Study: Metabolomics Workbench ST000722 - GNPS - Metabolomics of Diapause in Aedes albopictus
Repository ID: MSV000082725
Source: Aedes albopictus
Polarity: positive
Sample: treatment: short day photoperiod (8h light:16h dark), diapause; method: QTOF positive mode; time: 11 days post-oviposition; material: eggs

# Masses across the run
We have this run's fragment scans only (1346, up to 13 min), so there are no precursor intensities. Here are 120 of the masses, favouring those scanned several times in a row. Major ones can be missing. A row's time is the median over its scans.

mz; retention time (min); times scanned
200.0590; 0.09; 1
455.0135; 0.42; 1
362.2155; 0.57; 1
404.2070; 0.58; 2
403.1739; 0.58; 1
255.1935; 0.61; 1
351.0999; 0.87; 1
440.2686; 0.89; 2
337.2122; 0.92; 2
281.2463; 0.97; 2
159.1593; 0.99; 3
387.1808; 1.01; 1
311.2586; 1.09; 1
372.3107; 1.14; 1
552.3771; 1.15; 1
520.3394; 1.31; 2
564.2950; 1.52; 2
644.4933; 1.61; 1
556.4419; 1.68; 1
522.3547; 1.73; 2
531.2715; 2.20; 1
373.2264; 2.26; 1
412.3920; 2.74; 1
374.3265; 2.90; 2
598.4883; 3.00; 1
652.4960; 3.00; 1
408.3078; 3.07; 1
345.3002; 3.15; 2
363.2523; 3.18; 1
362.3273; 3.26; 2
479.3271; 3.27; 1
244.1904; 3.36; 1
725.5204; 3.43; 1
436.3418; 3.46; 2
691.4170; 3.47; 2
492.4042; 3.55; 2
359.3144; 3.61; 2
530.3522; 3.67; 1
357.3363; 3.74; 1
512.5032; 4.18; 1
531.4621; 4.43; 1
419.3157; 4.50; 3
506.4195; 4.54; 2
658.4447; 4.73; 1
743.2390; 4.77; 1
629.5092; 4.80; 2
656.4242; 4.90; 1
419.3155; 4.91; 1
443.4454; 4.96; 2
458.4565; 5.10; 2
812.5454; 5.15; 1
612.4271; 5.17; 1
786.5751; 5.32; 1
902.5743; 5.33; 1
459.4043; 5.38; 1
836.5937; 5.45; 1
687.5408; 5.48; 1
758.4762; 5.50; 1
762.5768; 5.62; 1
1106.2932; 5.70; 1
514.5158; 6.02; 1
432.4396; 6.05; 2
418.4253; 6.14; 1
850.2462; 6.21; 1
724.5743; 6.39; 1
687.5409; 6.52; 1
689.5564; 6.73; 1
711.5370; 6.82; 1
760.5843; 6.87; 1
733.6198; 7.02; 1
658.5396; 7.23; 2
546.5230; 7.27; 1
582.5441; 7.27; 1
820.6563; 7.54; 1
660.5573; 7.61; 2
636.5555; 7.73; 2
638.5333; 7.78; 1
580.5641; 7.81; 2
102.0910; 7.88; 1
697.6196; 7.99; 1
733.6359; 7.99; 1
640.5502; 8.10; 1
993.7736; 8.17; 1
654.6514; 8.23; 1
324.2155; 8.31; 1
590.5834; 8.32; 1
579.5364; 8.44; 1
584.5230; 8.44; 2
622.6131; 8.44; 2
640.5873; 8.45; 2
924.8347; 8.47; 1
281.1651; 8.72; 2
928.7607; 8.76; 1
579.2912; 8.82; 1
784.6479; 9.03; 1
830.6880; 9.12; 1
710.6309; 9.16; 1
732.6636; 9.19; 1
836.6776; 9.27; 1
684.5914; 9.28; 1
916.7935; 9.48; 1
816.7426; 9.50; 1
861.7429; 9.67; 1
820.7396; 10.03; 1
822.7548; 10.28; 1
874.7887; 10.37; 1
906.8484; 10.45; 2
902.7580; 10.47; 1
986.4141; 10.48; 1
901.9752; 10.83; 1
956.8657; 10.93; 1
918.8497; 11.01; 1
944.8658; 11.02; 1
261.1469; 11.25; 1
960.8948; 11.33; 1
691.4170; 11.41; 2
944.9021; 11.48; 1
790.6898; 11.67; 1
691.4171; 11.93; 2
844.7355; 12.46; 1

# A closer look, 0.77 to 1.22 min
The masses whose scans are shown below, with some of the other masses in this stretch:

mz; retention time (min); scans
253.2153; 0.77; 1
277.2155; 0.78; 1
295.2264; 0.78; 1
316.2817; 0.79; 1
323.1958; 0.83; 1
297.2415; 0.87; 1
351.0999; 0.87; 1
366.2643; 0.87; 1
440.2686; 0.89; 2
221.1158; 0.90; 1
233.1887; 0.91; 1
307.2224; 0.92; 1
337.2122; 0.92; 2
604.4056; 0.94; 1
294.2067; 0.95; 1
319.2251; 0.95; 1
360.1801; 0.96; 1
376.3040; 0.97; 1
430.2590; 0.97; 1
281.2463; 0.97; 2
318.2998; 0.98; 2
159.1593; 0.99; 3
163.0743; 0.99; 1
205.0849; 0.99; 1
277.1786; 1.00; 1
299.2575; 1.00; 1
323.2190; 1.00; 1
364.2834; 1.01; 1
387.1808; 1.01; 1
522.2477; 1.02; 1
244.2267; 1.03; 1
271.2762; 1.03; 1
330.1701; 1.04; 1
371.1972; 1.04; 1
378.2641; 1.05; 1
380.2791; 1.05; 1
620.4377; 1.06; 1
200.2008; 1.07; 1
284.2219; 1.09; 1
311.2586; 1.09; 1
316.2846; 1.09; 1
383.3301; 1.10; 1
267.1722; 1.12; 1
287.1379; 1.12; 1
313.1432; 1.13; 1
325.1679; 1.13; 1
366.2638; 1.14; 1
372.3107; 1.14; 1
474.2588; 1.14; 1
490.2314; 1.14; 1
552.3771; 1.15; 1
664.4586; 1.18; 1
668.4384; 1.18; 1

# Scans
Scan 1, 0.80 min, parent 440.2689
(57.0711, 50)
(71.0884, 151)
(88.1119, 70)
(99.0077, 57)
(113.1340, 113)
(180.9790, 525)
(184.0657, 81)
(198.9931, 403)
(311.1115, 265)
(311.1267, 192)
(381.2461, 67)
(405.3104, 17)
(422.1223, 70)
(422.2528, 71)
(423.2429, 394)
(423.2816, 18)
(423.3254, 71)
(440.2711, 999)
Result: Losses from the precursor: NH3 to 423.2429. Small ions: 99.0077 C4H3O3+, 88.1119 C5H14N+.

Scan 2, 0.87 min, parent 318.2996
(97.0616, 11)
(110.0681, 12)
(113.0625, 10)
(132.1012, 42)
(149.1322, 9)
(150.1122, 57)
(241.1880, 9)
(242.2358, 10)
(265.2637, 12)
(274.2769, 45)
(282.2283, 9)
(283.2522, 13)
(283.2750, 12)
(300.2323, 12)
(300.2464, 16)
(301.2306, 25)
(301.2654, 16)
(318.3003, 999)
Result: Ion formula probably C18H40NO3+.

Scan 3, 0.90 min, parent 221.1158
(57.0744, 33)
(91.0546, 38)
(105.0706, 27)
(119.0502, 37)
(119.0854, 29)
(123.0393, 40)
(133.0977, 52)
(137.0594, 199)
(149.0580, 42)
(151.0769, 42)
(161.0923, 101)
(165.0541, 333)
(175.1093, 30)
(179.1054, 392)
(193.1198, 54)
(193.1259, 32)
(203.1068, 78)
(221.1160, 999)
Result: Ion formula probably C13H17O3+. A better scan would help confirm this. (p = 0.90).
Fragment ions: 91.0546: C7H7+; 105.0706: C8H9+; 119.0854: C9H11+; 137.0594: C8H9O2+ loss of C5H8O; 165.0541: C9H9O3+ loss of C4H8; 179.1054: C11H15O2+ loss of C2H2O; 203.1068: C13H15O2+ loss of H2O; 221.1160: C13H17O3+ (precursor)

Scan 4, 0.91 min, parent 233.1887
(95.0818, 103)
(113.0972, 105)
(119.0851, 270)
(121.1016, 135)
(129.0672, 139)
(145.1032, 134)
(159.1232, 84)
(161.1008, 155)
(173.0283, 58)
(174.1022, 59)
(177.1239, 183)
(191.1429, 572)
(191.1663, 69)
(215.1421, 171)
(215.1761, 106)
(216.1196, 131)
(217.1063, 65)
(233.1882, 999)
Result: Ion formula probably C16H25O+. This spectrum alone may not be enough to confirm it.

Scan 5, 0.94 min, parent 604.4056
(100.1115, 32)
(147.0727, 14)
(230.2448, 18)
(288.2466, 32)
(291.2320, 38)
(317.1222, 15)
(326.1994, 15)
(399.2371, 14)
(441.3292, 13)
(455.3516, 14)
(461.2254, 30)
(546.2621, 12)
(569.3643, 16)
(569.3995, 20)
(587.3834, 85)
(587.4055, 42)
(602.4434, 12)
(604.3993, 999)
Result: Small ions: 100.1115 C6H14N+.

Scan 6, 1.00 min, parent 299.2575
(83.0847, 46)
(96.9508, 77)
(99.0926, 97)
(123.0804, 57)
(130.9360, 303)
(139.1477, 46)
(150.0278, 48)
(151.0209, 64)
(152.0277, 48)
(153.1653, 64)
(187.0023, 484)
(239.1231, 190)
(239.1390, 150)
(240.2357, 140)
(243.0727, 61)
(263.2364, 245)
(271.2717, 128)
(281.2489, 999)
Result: Losses from the precursor: 2 H2O to 263.2364. Small ions: 99.0926 C5H11N2+.

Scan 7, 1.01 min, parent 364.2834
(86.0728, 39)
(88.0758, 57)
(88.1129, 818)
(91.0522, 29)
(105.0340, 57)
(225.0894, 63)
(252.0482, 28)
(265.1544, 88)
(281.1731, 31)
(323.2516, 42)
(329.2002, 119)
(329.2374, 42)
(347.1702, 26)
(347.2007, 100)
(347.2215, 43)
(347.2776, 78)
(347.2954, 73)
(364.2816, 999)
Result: Ion formula probably C22H38NO3+. A better scan would help confirm this. (p = 0.77).
Fragment ions: 88.0758: C4H10NO+; 88.1129: C5H14N+; 105.0340: C7H5O+; 364.2816: C22H38NO3+ (precursor)

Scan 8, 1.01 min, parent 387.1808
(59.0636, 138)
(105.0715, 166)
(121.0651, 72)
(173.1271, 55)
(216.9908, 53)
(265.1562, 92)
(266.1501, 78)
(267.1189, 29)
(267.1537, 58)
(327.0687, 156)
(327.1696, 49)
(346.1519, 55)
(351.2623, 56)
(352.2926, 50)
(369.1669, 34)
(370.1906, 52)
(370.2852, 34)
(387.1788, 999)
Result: Small ions: 121.0651 C8H9O+.

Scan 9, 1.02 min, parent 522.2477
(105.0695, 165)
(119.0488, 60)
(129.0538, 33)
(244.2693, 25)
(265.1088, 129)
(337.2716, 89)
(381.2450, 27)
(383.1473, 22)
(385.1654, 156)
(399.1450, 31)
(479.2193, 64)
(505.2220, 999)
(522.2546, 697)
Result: Losses from the precursor: NH3 to 505.2220. Small ions: 105.0695 C8H9+. Formula candidates: C22H40N3O9S+, score 0.32.

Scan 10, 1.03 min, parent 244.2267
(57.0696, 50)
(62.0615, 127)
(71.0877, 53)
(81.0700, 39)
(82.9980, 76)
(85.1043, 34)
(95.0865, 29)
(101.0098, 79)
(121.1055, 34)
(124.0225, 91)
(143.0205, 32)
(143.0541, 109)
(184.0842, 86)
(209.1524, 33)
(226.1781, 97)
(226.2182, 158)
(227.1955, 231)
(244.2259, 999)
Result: The ion is C14H30NO2+.

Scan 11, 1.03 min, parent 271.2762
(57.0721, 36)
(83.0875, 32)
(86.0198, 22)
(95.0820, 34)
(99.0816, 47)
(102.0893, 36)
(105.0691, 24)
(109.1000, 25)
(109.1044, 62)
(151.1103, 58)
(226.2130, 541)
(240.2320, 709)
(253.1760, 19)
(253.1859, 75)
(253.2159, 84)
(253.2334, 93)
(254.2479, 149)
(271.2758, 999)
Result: Ion formula probably C16H35N2O+. This spectrum alone may not be enough to confirm it. (p = 0.59).
Fragment ions: 240.2320: C15H30NO+ loss of CH5N; 254.2479: C16H32NO+ loss of NH3; 271.2758: C16H35N2O+ (precursor)
Candidates for C16H34N2O [M+H]+, with the chance of each: N-(3-aminopropyl)-N-methyldodecanamide, CCCCCCCCCCCC(=O)N(C)CCCN 8%; N-[3-(methylamino)propyl]dodecanamide, CCCCCCCCCCCC(=O)NCCCNC 5%; not listed 87%

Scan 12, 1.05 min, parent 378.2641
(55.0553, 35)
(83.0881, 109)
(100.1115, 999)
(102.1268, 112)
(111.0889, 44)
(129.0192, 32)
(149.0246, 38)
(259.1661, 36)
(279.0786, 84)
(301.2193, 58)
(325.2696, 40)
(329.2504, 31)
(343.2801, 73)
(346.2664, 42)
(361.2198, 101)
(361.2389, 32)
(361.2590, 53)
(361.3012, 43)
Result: Small ions: 102.1268 C6H16N+, 100.1115 C6H14N+. Formula candidates: C22H36NO4+, score 0.49.

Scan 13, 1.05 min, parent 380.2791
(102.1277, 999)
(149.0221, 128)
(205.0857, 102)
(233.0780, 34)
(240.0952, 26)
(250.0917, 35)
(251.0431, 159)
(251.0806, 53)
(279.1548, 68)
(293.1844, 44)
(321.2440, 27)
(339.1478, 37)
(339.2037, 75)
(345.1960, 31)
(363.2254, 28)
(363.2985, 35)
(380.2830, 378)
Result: Small ions: 102.1277 C6H16N+. Formula candidates: C22H38NO4+, score 0.45.

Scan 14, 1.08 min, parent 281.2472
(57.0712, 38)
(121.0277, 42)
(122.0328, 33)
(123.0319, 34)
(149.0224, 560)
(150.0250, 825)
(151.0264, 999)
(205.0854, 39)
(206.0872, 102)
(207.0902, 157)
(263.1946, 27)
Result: Ion formula probably C18H33O2+. This spectrum alone may not be enough to confirm it. Some main peaks are unassigned, so the spectrum may be mixed.

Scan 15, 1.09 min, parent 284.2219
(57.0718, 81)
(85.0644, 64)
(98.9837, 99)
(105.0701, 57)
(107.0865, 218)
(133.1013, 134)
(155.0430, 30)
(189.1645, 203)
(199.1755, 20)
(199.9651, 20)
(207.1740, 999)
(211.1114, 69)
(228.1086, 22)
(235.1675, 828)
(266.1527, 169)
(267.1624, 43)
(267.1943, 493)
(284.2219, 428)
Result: [M+NH4]+ of C16H26O3; best candidate, uncertain: Juvabione, COC(=O)C1=CCC(C(C)CC(=O)CC(C)C)CC1. (p = 0.51). Likely class: Prenol lipids.
Fragment ions: 85.0644: C5H9O+; 105.0701: C8H9+; 133.1013: C10H13+; 189.1645: C14H21+; 207.1740: C14H23O+ loss of C2H7NO2; 235.1675: C15H23O2+; 267.1943: C16H27O3+ loss of NH3; 284.2219: C16H30NO3+ (precursor)
Candidates for C16H26O3 [M+NH4]+, with the chance of each: Juvabione, COC(=O)C1=CCC(C(C)CC(=O)CC(C)C)CC1 51%; not listed 49%

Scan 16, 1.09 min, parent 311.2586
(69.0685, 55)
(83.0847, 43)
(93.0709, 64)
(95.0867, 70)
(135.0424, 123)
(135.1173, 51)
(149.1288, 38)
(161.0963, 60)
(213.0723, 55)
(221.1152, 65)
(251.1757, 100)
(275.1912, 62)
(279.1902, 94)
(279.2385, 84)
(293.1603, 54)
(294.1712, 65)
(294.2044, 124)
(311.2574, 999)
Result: Ion formula probably C19H35O3+.

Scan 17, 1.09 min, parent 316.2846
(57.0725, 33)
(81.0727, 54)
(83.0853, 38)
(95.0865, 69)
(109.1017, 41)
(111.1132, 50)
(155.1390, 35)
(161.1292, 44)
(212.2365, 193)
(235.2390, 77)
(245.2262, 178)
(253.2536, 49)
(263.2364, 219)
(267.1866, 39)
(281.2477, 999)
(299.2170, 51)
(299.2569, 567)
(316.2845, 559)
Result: The ion is C18H38NO3+. (p = 1.00). Likely class: Fatty Acyls.
Fragment ions: 109.1017: C8H13+; 212.2365: C14H30N+; 245.2262: C18H29+; 253.2536: C17H33O+ loss of CH5NO2; 263.2364: C18H31O+ loss of 2 H2O + NH3; 281.2477: C18H33O2+ loss of H2O + NH3; 299.2569: C18H35O3+ loss of NH3; 316.2845: C18H38NO3+ (precursor)

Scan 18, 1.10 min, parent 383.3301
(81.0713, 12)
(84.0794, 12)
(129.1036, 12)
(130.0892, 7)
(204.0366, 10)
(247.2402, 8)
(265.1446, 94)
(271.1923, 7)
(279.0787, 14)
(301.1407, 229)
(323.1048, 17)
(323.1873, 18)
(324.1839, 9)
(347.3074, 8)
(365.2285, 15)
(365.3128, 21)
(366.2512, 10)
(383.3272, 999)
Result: Ion formula probably C27H43O+. This spectrum alone may not be enough to confirm it.

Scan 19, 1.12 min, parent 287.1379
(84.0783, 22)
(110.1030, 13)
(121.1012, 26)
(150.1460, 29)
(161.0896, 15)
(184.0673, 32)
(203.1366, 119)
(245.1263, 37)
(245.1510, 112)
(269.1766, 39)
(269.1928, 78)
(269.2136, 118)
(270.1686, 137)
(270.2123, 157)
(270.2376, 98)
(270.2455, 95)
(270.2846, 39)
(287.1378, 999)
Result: Losses from the precursor: C2H2O to 245.1263. Small ions: 121.1012 C9H13+.

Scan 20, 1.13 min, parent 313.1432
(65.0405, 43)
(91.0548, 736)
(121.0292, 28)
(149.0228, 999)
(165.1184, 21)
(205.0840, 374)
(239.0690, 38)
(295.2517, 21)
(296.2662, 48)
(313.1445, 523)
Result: [M+H]+ of C19H20O4; probably Benzyl butyl phthalate, CCCCOC(=O)c1ccccc1C(=O)OCc1ccccc1 or a near isomer. (p = 0.81). Likely class: Benzene and substituted derivatives.
Fragment ions: 91.0548: C7H7+; 149.0228: C8H5O3+; 313.1445: C19H21O4+ (precursor)
Candidates for C19H20O4 [M+H]+, with the chance of each: Benzyl butyl phthalate, CCCCOC(=O)c1ccccc1C(=O)OCc1ccccc1 45%; not listed 55%

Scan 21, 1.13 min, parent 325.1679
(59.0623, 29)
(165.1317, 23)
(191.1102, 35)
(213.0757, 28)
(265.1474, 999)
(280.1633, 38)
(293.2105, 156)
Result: Losses from the precursor: C2H4O2 to 265.1474. Formula candidates: C14H29O6S+, score 0.11.

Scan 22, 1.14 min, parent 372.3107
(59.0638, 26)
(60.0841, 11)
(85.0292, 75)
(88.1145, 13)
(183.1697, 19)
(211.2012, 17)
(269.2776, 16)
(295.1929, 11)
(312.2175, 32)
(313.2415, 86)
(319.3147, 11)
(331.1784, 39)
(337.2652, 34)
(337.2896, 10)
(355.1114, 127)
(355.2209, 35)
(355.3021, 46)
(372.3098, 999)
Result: Ion formula probably C21H42NO4+.

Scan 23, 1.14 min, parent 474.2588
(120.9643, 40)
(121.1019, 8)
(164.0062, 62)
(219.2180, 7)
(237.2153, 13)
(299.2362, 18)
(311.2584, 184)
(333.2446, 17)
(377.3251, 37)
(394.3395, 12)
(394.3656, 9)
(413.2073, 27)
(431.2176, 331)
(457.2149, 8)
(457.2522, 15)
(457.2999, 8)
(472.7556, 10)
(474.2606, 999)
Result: C21H42NNaO7P+; most likely C21H42NO7P as [M+Na]+. No structure assigned. (p = 0.89). Likely class: Glycerophospholipids. A better scan would help confirm this.
Fragment ions: 311.2584: C19H35O3+; 413.2073: C19H35NaO6P+ loss of C2H7NO; 431.2176: C19H37NaO7P+ loss of C2H5N; 474.2606: C21H42NNaO7P+ (precursor)

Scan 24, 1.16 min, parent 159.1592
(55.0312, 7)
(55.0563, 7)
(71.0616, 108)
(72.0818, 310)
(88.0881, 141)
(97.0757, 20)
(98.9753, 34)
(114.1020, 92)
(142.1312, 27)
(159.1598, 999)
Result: Ion formula probably C7H19N4+. This spectrum alone may not be enough to confirm it.

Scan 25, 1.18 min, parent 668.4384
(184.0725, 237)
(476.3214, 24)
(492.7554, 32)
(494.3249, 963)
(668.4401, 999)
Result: Formula candidates: C36H62NO10+, score 0.10.

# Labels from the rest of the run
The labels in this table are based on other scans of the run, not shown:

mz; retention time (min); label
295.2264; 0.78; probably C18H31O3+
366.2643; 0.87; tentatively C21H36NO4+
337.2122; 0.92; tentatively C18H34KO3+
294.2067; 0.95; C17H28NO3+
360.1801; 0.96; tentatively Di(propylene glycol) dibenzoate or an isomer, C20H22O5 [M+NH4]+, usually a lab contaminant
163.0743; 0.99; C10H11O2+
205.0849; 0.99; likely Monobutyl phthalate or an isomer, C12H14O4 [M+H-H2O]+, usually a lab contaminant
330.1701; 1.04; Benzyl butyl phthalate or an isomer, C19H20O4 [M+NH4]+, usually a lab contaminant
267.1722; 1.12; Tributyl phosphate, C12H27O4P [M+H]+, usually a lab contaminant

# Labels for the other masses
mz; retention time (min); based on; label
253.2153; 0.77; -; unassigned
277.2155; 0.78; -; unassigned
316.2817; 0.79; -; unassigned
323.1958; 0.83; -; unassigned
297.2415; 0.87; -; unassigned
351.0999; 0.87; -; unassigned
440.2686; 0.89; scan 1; unassigned
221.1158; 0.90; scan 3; tentatively C13H17O3+
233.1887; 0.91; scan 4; tentatively C16H25O+
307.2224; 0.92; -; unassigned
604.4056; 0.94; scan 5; unassigned
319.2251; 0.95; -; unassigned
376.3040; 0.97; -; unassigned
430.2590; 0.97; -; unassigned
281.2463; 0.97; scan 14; tentatively C18H33O2+ (the spectrum may be mixed)
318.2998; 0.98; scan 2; tentatively C18H40NO3+
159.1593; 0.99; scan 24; tentatively C7H19N4+
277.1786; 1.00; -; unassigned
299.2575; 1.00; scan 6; unassigned
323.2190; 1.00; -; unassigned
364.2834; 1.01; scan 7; tentatively C22H38NO3+
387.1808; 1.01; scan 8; unassigned
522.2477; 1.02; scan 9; unassigned
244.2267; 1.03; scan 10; probably C14H30NO2+
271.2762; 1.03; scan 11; tentatively C16H35N2O+
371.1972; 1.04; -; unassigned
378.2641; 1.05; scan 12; unassigned
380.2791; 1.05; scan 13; unassigned
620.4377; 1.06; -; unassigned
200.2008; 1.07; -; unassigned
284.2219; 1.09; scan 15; tentatively Juvabione, C16H26O3 [M+NH4]+
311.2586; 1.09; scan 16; tentatively C19H35O3+
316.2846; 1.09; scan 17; C18H38NO3+
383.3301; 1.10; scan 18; tentatively C27H43O+
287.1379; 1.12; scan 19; unassigned
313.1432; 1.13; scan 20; likely Benzyl butyl phthalate or an isomer, C19H20O4 [M+H]+, usually a lab contaminant
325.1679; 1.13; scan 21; unassigned
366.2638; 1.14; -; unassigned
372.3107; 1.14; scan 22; tentatively C21H42NO4+
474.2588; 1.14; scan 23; probably C21H42NO7P [M+Na]+
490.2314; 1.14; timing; probably [M+K]+ of the molecule that gives 474.2588 (C21H42NO7P)
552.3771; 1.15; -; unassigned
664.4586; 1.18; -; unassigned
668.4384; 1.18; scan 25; unassigned

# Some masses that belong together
- At 1.14 min, 2 masses probably come from one molecule, C21H42NO7P: 474.2588 [M+Na]+ and 490.2314 [M+K]+.